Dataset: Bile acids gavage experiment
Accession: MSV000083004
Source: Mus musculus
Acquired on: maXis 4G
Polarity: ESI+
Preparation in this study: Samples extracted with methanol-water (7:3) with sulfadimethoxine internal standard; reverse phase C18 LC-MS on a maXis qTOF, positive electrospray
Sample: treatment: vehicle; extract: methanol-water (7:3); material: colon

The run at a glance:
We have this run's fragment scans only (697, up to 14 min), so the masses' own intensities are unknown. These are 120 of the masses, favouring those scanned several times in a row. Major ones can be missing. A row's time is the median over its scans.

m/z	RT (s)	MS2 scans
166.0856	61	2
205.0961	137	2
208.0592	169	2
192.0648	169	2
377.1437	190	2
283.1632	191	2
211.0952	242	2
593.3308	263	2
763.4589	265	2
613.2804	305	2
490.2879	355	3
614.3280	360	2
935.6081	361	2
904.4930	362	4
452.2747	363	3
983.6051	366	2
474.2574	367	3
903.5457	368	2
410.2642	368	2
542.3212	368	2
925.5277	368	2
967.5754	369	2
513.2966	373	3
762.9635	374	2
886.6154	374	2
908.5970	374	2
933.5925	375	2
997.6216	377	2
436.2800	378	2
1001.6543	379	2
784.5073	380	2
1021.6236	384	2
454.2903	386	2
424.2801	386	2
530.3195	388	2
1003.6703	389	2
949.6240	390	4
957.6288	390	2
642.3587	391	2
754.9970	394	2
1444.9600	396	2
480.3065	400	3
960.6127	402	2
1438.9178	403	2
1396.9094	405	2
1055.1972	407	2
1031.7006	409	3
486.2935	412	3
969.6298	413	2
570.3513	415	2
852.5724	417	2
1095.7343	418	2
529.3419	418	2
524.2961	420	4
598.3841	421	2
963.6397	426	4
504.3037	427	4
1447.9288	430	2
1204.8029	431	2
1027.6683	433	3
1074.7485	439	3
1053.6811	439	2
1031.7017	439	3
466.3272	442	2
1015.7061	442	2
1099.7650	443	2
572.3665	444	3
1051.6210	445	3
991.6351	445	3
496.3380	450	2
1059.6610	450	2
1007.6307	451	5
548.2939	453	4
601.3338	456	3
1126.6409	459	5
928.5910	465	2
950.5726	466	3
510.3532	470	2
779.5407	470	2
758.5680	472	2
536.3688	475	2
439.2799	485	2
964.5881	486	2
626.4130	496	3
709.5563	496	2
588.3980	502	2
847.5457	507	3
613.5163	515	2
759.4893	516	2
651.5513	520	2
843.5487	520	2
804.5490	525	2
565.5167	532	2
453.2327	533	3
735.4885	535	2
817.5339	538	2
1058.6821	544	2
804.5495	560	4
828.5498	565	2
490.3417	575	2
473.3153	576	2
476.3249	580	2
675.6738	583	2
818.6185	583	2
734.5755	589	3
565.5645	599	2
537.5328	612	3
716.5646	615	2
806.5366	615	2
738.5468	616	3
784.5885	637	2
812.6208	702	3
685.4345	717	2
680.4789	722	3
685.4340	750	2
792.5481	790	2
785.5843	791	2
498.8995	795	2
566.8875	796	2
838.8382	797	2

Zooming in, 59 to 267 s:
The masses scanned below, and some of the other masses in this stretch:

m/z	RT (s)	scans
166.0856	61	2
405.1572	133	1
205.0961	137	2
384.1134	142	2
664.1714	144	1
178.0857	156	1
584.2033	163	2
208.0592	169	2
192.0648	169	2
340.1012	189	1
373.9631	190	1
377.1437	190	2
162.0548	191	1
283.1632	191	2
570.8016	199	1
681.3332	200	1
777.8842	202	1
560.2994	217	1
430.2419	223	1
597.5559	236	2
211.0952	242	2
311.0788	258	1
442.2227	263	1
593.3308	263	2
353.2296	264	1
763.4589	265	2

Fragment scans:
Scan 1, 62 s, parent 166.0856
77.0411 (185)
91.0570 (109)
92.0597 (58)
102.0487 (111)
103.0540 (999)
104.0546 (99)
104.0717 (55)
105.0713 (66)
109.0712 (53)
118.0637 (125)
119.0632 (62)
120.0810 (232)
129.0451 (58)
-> Tentatively Phenylalanine, NC(Cc1ccccc1)C(=O)O or a related isomer (C9H11NO2, [M+H]+). A better scan would help confirm this. Estimated probability 0.50.
Peak formulas, by exact mass: 120.0810: C8H10N+ | 103.0540: C8H7+
Possible structures for C9H11NO2 [M+H]+ (probability): Phenylalanine, NC(Cc1ccccc1)C(=O)O, p=0.29 | something else, p=0.71

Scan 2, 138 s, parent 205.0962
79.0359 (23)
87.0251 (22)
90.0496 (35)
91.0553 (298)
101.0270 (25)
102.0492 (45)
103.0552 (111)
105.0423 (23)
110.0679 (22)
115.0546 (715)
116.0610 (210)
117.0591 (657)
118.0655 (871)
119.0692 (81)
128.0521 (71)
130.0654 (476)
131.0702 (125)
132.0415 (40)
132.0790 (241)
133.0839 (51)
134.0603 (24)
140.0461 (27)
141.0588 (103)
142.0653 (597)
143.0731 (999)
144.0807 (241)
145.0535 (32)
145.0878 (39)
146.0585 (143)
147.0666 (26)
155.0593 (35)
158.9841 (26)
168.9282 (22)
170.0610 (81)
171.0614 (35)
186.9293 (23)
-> C11H13N2O2+; most likely C11H12N2O2 as [M+H]+. No structure assigned. Estimated probability 0.80. Likely class: Indoles and derivatives. A better scan would help confirm this.
Peak formulas, by exact mass: 144.0807: C10H10N+ | 143.0731: C10H9N+• | 142.0653: C10H8N+ | 130.0654: C9H8N+ | 118.0655: C8H8N+ | 116.0610: C9H8+• | 115.0546: C9H7+
Possible structures for C11H12N2O2 [M+H]+ (probability): Tryptophan, NC(Cc1c[nH]c2ccccc12)C(=O)O, p=0.13 | something else, p=0.87

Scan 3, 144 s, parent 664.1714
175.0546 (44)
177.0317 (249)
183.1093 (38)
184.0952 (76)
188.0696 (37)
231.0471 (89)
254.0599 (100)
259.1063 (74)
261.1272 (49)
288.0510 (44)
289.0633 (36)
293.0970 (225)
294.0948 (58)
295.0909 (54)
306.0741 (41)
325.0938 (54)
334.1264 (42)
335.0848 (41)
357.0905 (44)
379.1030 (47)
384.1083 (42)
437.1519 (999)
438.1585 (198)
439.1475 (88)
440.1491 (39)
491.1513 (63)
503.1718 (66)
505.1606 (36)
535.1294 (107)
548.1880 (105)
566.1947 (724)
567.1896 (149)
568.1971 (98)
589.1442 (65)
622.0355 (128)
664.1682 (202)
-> Precursor loses H3PO4 to 566.1947, C5H7NO3 to 535.1294.

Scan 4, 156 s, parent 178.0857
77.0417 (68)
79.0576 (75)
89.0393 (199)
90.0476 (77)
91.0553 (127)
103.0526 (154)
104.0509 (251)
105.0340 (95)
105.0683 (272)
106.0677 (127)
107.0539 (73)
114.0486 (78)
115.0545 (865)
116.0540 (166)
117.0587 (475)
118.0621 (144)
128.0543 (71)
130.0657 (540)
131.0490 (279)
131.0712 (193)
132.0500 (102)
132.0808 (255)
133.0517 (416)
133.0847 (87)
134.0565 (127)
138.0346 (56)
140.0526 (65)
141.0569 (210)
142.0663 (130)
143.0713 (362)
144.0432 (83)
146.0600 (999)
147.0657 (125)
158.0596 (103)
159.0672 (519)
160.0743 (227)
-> [M+H]+ of C10H11NO2; best candidate, uncertain: 5-Hydroxytryptophol, OCCc1c[nH]c2ccc(O)cc12. Estimated probability 0.52.
Peak formulas, by exact mass: 159.0672: C10H9NO+• | 146.0600: C9H8NO+ | 141.0569: C10H7N+• | 133.0517: C8H7NO+• | 132.0808: C9H10N+ | 131.0490: C9H7O+ | 130.0657: C9H8N+ | 115.0545: C9H7+ | 105.0340: C7H5O+ | 89.0393: C7H5+
Possible structures for C10H11NO2 [M+H]+ (probability): 5-Hydroxytryptophol, OCCc1c[nH]c2ccc(O)cc12, p=0.52 | 2-(1H-indol-3-yl)ethane-1,1-diol, OC(O)Cc1c[nH]c2ccccc12, p=0.04 | 3-(2-hydroperoxyethyl)-1H-indole, OOCCc1c[nH]c2ccccc12, p=0.04 | something else, p=0.40

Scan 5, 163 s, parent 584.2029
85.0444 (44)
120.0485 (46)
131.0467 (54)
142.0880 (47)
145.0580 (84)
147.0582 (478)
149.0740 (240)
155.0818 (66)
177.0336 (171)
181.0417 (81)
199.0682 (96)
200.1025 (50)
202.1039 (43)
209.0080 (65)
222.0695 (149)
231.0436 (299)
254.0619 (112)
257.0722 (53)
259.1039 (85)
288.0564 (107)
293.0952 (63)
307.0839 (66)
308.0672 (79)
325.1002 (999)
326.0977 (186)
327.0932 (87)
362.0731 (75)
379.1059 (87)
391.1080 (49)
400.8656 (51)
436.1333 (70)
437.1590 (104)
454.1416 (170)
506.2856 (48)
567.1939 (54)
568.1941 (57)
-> Tentative composition C21H38N5O10S2+. Estimated probability 0.52.
Peak formulas, by exact mass: 454.1416: C15H28N5O7S2+ | 437.1590: C17H29N2O9S+ | 379.1059: C15H23O9S+ | 362.0731: C14H20NO6S2+ | 222.0695: C10H12N3OS+ | 200.1025: C8H14N3O3+ | 155.0818: C7H11N2O2+ | 149.0740: C5H13N2OS+ | 147.0582: C5H11N2OS+ | 120.0485: C4H10NOS+

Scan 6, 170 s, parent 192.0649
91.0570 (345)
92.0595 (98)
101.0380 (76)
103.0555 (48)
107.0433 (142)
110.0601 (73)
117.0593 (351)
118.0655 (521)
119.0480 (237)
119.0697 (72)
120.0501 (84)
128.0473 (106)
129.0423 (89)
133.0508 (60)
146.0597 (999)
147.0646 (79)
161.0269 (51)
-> C10H10NO3+; most likely C10H9NO3 as [M+H]+. No structure assigned. A better scan would help confirm this. Estimated probability 0.79.
Peak formulas, by exact mass: 146.0597: C9H8NO+ | 118.0655: C8H8N+ | 110.0601: C6H8NO+ | 101.0380: C8H5+

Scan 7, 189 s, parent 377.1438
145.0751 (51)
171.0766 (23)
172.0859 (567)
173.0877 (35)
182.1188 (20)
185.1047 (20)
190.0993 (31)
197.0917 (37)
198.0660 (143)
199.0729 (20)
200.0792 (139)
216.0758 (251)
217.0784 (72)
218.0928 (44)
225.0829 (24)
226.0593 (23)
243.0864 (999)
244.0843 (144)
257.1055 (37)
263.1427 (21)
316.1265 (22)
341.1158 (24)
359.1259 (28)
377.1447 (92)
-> [M+H]+ of C17H20N4O6. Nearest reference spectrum Riboflavin, Cc1cc2nc3c(=O)[nH]c(=O)nc-3n(CC(O)C(O)C(O)CO)c2cc1C; the fit is partial, so an isomer is as likely. Class: Organoheterocyclic compounds > Pteridines and derivatives.
Peak formulas, by exact mass: 377.1447: C17H21N4O6+ precursor | 218.0928: C11H12N3O2+ | 216.0758: C11H10N3O2+ | 200.0792: C8H12N2O4+• | 198.0660: C11H8N3O+ | 197.0917: C9H13N2O3+ | 172.0859: C10H10N3+ | 145.0751: C9H9N2+

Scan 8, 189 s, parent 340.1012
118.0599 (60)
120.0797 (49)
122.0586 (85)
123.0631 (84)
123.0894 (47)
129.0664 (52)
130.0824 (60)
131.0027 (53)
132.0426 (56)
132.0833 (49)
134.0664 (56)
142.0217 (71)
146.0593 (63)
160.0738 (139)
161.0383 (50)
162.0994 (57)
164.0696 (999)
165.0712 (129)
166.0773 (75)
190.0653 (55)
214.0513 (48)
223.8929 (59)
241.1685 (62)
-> Tentative composition C15H18NO8+. Estimated probability 0.76.
Peak formulas, by exact mass: 190.0653: C14H8N+ | 164.0696: C9H10NO2+ | 146.0593: C9H8NO+ | 120.0797: C8H10N+

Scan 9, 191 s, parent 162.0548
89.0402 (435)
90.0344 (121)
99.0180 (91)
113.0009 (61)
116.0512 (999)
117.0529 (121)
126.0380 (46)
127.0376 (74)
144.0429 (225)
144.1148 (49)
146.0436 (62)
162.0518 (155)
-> Composition C9H8NO2+; not identified further. A better scan would help confirm this.

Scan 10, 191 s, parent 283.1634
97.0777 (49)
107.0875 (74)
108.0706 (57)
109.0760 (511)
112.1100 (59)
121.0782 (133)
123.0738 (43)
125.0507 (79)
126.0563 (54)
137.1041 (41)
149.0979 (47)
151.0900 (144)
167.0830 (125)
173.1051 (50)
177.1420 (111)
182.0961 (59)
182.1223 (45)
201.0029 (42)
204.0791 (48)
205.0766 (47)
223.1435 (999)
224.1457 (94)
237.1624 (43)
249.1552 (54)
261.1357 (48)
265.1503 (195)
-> Tentative formulas, best first: C14H23N2O4+ 0.68. If right, neutral C14H22N2O4, [M+H]+. Under C14H23N2O4+: peaks explained: 223.1435 C12H19N2O2+, 182.0961 C13H12N+, 109.0760 C6H9N2+. Precursor loses C2H4O2 to 223.1435.

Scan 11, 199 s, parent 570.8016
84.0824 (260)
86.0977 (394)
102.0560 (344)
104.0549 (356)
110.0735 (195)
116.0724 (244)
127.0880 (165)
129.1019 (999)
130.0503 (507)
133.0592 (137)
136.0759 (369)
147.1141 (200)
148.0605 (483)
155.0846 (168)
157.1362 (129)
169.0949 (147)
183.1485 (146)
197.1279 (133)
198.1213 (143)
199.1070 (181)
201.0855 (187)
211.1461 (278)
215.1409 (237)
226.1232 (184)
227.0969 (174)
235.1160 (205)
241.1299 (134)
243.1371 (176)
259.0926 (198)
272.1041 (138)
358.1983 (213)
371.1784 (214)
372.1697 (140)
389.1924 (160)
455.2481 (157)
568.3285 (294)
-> By mass alone: 155.0846 C12H11+, 136.0759 C8H10NO+, 130.0503 C5H8NO3+. Often a marker: 136.0759 (tyrosine immonium); isomers are possible.

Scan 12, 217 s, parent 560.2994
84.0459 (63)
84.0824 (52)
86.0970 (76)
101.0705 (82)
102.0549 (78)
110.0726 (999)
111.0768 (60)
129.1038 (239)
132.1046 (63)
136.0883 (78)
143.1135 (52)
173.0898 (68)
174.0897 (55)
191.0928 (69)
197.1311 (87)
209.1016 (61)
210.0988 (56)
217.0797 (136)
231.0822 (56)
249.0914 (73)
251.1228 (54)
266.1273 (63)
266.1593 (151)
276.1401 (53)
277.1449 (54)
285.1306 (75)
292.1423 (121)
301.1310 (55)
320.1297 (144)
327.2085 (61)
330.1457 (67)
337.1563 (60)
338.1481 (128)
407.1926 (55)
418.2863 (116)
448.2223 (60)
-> By mass alone: 102.0549 C4H8NO2+, 101.0705 C4H9N2O+, 86.0970 C5H12N+.

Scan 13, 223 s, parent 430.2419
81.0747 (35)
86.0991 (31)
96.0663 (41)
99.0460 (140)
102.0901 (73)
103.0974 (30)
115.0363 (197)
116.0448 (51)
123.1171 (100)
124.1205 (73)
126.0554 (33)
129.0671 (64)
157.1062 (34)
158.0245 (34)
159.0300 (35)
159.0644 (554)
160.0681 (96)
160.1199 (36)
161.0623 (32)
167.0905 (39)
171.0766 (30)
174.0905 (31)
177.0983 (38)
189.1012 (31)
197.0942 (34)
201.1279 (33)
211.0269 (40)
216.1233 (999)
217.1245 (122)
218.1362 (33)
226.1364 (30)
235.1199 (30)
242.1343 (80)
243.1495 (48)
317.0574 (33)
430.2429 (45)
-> Tentative composition C22H32N5O4+. A better scan would help confirm this. Estimated probability 0.63.
Peak formulas, by exact mass: 430.2429: C22H32N5O4+ precursor | 243.1495: C15H19N2O+ | 159.0644: C7H11O4+ | 123.1171: C9H15+ | 116.0448: C3H6N3O2+

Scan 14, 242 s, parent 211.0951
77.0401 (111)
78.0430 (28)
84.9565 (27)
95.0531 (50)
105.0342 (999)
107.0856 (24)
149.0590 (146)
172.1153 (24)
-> Likely 2-(2-Hydroxyethoxy)ethyl benzoate, O=C(OCCOCCO)c1ccccc1 (C11H14O4, [M+H]+). Estimated probability 0.75. Likely class: Benzene and substituted derivatives.
Peak formulas, by exact mass: 149.0590: C9H9O2+ (*CCOC(=O)c1ccccc1) | 105.0342: C7H5O+ benzoyl
Possible structures for C11H14O4 [M+H]+ (probability): 2-(2-Hydroxyethoxy)ethyl benzoate, O=C(OCCOCCO)c1ccccc1, p=0.75 | something else, p=0.25

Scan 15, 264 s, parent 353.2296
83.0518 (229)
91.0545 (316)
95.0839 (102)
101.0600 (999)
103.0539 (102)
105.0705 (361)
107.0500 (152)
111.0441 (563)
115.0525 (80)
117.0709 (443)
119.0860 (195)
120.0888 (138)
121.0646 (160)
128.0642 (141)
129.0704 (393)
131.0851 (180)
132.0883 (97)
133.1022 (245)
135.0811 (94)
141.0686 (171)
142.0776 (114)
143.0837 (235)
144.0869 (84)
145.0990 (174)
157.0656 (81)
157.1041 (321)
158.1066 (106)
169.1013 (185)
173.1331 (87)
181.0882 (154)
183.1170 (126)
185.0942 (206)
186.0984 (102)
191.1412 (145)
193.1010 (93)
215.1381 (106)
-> Tentative composition C20H33O5+. A better scan would help confirm this. Estimated probability 0.90.
Peak formulas, by exact mass: 193.1010: C15H13+ | 183.1170: C14H15+ | 173.1331: C13H17+ | 169.1013: C13H13+ | 142.0776: C11H10+• | 135.0811: C9H11O+ | 131.0851: C10H11+ | 129.0704: C10H9+ | 121.0646: C8H9O+ | 119.0860: C9H11+ | 111.0441: C6H7O2+ | 107.0500: C7H7O+ | 105.0705: C8H9+ | 103.0539: C8H7+ | 101.0600: C5H9O2+ | 91.0545: C7H7+
Possible structures for C20H32O5 [M+H]+ (probability): PGI2, CCCCCC(O)C=CC1C(O)CC2OC(=CCCCC(=O)O)CC21, p=0.35 | CCCCCC(=O)CCC1C(CC(=O)CCCCC(=O)O)=CCC1O (in silico), p=0.04 | something else, p=0.61

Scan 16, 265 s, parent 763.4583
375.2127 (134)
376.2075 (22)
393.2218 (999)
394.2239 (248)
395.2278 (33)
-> Tentative composition C40H68NaO12+. A better scan would help confirm this. Estimated probability 0.78.
Peak formulas, by exact mass: 393.2218: C29H29O+ | 375.2127: C20H32NaO5+

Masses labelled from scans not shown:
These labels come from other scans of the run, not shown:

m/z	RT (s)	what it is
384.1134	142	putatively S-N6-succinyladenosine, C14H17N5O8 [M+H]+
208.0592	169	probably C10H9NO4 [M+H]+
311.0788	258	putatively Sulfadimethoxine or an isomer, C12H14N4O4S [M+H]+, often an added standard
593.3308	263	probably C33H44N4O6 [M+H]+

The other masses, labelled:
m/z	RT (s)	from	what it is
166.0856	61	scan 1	tentatively Phenylalanine or an isomer, C9H11NO2 [M+H]+
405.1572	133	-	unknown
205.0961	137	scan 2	probably C11H12N2O2 [M+H]+
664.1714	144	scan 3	unknown
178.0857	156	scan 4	tentatively 5-Hydroxytryptophol, C10H11NO2 [M+H]+
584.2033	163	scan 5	tentatively C21H38N5O10S2+
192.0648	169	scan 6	probably C10H9NO3 [M+H]+
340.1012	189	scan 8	tentatively C15H18NO8+
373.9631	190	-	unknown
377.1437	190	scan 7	tentatively Riboflavin or an isomer, C17H20N4O6 [M+H]+
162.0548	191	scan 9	probably C9H8NO2+
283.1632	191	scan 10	unknown
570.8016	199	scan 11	unknown
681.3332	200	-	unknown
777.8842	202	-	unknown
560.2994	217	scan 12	unknown
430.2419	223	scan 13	tentatively C22H32N5O4+
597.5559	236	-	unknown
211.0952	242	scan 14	likely 2-(2-Hydroxyethoxy)ethyl benzoate, C11H14O4 [M+H]+, usually a lab contaminant
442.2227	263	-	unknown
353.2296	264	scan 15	tentatively C20H33O5+
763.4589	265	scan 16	tentatively C40H68NaO12+